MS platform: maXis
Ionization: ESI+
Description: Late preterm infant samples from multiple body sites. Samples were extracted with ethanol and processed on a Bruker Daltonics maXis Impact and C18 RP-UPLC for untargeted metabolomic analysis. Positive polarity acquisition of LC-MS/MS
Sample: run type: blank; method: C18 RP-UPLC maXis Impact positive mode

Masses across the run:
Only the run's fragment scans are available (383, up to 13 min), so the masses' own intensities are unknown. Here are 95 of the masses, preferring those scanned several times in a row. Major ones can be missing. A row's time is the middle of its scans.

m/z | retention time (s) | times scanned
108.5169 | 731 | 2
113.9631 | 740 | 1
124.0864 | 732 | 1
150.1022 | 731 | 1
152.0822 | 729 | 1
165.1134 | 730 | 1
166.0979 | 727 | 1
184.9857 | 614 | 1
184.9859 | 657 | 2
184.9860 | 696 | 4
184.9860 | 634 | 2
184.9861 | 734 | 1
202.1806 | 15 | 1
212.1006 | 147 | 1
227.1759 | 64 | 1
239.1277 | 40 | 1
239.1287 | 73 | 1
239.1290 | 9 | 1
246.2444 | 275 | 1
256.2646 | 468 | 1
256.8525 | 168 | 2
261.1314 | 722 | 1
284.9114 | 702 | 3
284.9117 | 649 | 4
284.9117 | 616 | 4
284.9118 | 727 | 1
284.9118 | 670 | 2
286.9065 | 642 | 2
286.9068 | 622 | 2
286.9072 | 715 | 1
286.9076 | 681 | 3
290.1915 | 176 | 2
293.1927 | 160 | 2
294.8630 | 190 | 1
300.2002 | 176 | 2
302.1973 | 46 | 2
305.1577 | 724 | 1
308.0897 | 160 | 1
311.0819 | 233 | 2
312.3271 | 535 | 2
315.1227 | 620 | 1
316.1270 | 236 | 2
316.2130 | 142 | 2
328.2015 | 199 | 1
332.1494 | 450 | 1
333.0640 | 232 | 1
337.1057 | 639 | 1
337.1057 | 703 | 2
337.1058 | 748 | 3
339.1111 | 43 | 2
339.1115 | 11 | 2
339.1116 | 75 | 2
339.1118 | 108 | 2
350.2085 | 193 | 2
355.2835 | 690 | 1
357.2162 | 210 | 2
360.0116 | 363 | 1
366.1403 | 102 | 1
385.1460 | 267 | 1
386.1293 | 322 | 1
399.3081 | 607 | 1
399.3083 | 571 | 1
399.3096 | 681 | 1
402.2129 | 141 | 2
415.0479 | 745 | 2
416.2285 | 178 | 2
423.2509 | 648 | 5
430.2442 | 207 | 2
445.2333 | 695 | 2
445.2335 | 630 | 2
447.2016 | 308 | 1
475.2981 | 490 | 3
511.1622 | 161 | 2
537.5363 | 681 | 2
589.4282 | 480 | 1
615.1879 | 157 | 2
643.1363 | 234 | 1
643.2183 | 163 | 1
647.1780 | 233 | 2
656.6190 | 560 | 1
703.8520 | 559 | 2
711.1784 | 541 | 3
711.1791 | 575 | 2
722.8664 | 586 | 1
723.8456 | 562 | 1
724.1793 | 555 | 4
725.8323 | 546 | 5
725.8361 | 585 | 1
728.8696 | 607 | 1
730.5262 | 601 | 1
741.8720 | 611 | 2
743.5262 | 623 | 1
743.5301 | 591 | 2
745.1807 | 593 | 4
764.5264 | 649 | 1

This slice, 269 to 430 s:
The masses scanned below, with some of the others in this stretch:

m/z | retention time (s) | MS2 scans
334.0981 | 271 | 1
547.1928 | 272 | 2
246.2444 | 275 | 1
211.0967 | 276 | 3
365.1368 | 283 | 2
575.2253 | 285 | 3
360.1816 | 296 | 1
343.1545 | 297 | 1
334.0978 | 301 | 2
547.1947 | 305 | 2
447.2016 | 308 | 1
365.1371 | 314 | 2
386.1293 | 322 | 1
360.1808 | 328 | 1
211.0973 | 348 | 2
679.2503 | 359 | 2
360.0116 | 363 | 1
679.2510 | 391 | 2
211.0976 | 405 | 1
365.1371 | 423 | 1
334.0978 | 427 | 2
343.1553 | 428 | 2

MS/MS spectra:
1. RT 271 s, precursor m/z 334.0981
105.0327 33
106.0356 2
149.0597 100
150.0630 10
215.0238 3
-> No confident match or formula.

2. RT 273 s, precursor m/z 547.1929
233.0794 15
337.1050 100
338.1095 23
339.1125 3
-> Tentative formulas, best first: C26H31N2O11+, score 0.11.

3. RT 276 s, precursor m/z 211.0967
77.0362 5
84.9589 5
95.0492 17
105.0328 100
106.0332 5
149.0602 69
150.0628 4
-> Peaks explained: 149.0602 C9H9O2+, 105.0328 C7H5O+, 95.0492 C6H7O+. Likely 2-(2-Hydroxyethoxy)ethyl benzoate, O=C(OCCOCCO)c1ccccc1 (C11H14O4, [M+H]+). (p = 0.75). Likely class: Benzene and substituted derivatives.
Candidates for C11H14O4 [M+H]+, with the chance of each:
- 2-(2-Hydroxyethoxy)ethyl benzoate, O=C(OCCOCCO)c1ccccc1, p=75%
- something else, p=25%

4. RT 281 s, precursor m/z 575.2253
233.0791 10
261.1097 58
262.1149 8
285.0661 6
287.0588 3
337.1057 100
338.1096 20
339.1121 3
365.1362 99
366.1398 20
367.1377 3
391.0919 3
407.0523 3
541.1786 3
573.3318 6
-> C31H36NaO9+; most likely C31H36O9 as [M+Na]+. No structure assigned. (p = 0.80)

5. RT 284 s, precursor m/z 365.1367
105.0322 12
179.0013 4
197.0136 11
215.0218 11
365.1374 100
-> Best ion formula, uncertain: C20H22NaO5+. A better scan would help confirm this.

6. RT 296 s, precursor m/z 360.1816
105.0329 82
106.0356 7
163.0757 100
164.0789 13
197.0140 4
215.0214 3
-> Peaks explained: 163.0757 C10H11O2+, 105.0329 C7H5O+. Tentatively Di(propylene glycol) dibenzoate, CC(COCC(C)OC(=O)c1ccccc1)OC(=O)c1ccccc1 (C20H22O5, [M+NH4]+). (p = 0.63). Likely class: Benzene and substituted derivatives.
Candidates for C20H22O5 [M+NH4]+, with the chance of each:
- Di(propylene glycol) dibenzoate, CC(COCC(C)OC(=O)c1ccccc1)OC(=O)c1ccccc1, p=63%
- 2-(2-benzoyloxypropoxy)propyl benzoate, CC(COC(=O)c1ccccc1)OCC(C)OC(=O)c1ccccc1, p=14%
- 2-(1-benzoyloxypropan-2-yloxy)propyl benzoate, CC(COC(=O)c1ccccc1)OC(C)COC(=O)c1ccccc1, p=6%
- 3-(3-benzoyloxypropoxy)propyl benzoate, O=C(OCCCOCCCOC(=O)c1ccccc1)c1ccccc1, p=4%
- something else, p=13%

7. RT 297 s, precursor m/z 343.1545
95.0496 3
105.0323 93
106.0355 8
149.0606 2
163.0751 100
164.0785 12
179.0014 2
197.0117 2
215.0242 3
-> Fragments: 163.0751 C10H11O2+, 105.0323 C7H5O+. Tentatively Di(propylene glycol) dibenzoate, CC(COCC(C)OC(=O)c1ccccc1)OC(=O)c1ccccc1 (C20H22O5, [M+H]+). (p = 0.61). Likely class: Benzene and substituted derivatives.
Candidates for C20H22O5 [M+H]+, with the chance of each:
- Di(propylene glycol) dibenzoate, CC(COCC(C)OC(=O)c1ccccc1)OC(=O)c1ccccc1, p=61%
- 2-(2-benzoyloxypropoxy)propyl benzoate, CC(COC(=O)c1ccccc1)OCC(C)OC(=O)c1ccccc1, p=11%
- 3-(3-benzoyloxypropoxy)propyl benzoate, O=C(OCCCOCCCOC(=O)c1ccccc1)c1ccccc1, p=10%
- 2-(1-benzoyloxypropan-2-yloxy)propyl benzoate, CC(COC(=O)c1ccccc1)OC(C)COC(=O)c1ccccc1, p=9%
- something else, p=9%

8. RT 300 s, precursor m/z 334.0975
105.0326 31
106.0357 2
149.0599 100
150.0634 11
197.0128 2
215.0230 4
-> Not annotated.

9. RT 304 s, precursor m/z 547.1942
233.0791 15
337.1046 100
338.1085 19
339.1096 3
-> Tentative formulas, best first: C26H31N2O11+, score 0.09.

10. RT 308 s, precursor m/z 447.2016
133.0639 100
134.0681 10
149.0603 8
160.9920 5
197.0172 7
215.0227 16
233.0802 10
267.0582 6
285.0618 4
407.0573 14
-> C24H31O8+; most likely C24H30O8 as [M+H]+. No structure assigned. (p = 0.82) Likely class: Benzene and substituted derivatives. A better scan would help confirm this.

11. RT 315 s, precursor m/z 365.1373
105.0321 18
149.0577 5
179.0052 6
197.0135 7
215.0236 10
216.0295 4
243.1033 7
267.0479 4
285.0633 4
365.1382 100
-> Best ion formula, uncertain: C20H22NaO5+. A better scan would help confirm this.

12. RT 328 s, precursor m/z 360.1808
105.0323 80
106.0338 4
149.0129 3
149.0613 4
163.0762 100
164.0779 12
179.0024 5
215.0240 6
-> Fragment formulas: 163.0762 C10H11O2+, 105.0323 C7H5O+. Tentatively Di(propylene glycol) dibenzoate, CC(COCC(C)OC(=O)c1ccccc1)OC(=O)c1ccccc1 (C20H22O5, [M+NH4]+). (p = 0.63). Likely class: Benzene and substituted derivatives.
Candidates for C20H22O5 [M+NH4]+, with the chance of each:
- Di(propylene glycol) dibenzoate, CC(COCC(C)OC(=O)c1ccccc1)OC(=O)c1ccccc1, p=63%
- 2-(2-benzoyloxypropoxy)propyl benzoate, CC(COC(=O)c1ccccc1)OCC(C)OC(=O)c1ccccc1, p=14%
- 2-(1-benzoyloxypropan-2-yloxy)propyl benzoate, CC(COC(=O)c1ccccc1)OC(C)COC(=O)c1ccccc1, p=6%
- 3-(3-benzoyloxypropoxy)propyl benzoate, O=C(OCCCOCCCOC(=O)c1ccccc1)c1ccccc1, p=4%
- something else, p=13%

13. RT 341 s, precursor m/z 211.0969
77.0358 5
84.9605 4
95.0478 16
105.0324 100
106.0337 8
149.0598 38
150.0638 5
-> Fragment formulas: 149.0598 C9H9O2+, 105.0324 C7H5O+, 95.0478 C6H7O+. Likely 2-(2-Hydroxyethoxy)ethyl benzoate, O=C(OCCOCCO)c1ccccc1 (C11H14O4, [M+H]+). (p = 0.74). Likely class: Benzene and substituted derivatives.
Candidates for C11H14O4 [M+H]+, with the chance of each:
- 2-(2-Hydroxyethoxy)ethyl benzoate, O=C(OCCOCCO)c1ccccc1, p=74%
- something else, p=26%

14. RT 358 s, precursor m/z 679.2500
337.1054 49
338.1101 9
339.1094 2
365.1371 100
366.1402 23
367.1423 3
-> Tentative formulas, best first: C29H43O18+, score 0.09.

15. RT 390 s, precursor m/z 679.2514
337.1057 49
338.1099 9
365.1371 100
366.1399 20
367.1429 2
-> C38H40NaO10+; most likely C19H20O5 as [2M+Na]+. No structure assigned. Another ion of the same compound would help confirm this. (p = 0.75)

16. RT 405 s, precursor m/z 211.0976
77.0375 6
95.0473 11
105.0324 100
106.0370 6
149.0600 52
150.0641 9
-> Assigned product ions: 149.0600 C9H9O2+, 105.0324 C7H5O+. Likely 2-(2-Hydroxyethoxy)ethyl benzoate, O=C(OCCOCCO)c1ccccc1 (C11H14O4, [M+H]+). (p = 0.75). Likely class: Benzene and substituted derivatives.
Candidates for C11H14O4 [M+H]+, with the chance of each:
- 2-(2-Hydroxyethoxy)ethyl benzoate, O=C(OCCOCCO)c1ccccc1, p=75%
- something else, p=25%

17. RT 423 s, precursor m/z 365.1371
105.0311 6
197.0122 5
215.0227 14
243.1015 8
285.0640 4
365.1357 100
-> Best ion formula, uncertain: C20H22NaO5+.

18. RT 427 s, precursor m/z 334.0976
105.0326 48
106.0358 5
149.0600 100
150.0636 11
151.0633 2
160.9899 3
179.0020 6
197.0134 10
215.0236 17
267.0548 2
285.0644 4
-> No confident match or formula.

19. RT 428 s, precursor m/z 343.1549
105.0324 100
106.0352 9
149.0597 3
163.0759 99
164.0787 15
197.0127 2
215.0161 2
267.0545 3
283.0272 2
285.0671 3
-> Assigned ions: 163.0759 C10H11O2+, 105.0324 C7H5O+. Tentatively Di(propylene glycol) dibenzoate, CC(COCC(C)OC(=O)c1ccccc1)OC(=O)c1ccccc1 (C20H22O5, [M+H]+). (p = 0.61). Likely class: Benzene and substituted derivatives.
Candidates for C20H22O5 [M+H]+, with the chance of each:
- Di(propylene glycol) dibenzoate, CC(COCC(C)OC(=O)c1ccccc1)OC(=O)c1ccccc1, p=61%
- 2-(2-benzoyloxypropoxy)propyl benzoate, CC(COC(=O)c1ccccc1)OCC(C)OC(=O)c1ccccc1, p=11%
- 3-(3-benzoyloxypropoxy)propyl benzoate, O=C(OCCCOCCCOC(=O)c1ccccc1)c1ccccc1, p=10%
- 2-(1-benzoyloxypropan-2-yloxy)propyl benzoate, CC(COC(=O)c1ccccc1)OC(C)COC(=O)c1ccccc1, p=9%
- something else, p=9%

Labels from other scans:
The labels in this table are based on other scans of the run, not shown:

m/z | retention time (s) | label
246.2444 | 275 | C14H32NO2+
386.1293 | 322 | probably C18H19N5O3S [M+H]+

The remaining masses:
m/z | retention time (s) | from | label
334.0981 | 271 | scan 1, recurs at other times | unknown (perhaps background, or a peak's tail)
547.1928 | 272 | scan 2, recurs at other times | unknown (perhaps background, or a peak's tail)
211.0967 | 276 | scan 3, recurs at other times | likely 2-(2-Hydroxyethoxy)ethyl benzoate, C11H14O4 [M+H]+, usually a lab contaminant (perhaps background, or a peak's tail)
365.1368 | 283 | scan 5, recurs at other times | tentatively C20H22NaO5+ (perhaps background, or a peak's tail)
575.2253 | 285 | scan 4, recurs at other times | probably C31H36O9 [M+Na]+ (perhaps background, or a peak's tail)
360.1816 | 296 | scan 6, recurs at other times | tentatively Di(propylene glycol) dibenzoate, C20H22O5 [M+NH4]+, usually a lab contaminant (perhaps background, or a peak's tail)
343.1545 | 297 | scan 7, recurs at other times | tentatively Di(propylene glycol) dibenzoate, C20H22O5 [M+H]+, usually a lab contaminant (perhaps background, or a peak's tail)
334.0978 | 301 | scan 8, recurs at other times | unknown (perhaps background, or a peak's tail)
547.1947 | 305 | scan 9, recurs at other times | unknown (perhaps background, or a peak's tail)
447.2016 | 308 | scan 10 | probably C24H30O8 [M+H]+
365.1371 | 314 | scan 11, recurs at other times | tentatively C20H22NaO5+ (perhaps background, or a peak's tail)
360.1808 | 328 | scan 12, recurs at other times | tentatively Di(propylene glycol) dibenzoate, C20H22O5 [M+NH4]+, usually a lab contaminant (perhaps background, or a peak's tail)
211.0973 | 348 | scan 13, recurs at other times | likely 2-(2-Hydroxyethoxy)ethyl benzoate, C11H14O4 [M+H]+, usually a lab contaminant (perhaps background, or a peak's tail)
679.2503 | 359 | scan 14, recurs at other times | unknown (perhaps background, or a peak's tail)
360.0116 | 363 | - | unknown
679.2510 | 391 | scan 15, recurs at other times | probably C19H20O5 [2M+Na]+ (perhaps background, or a peak's tail)
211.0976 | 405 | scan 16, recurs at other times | likely 2-(2-Hydroxyethoxy)ethyl benzoate, C11H14O4 [M+H]+, usually a lab contaminant (perhaps background, or a peak's tail)
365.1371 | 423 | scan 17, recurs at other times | tentatively C20H22NaO5+ (perhaps background, or a peak's tail)
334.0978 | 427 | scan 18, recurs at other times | unknown (perhaps background, or a peak's tail)
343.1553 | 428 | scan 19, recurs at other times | tentatively Di(propylene glycol) dibenzoate, C20H22O5 [M+H]+, usually a lab contaminant (perhaps background, or a peak's tail)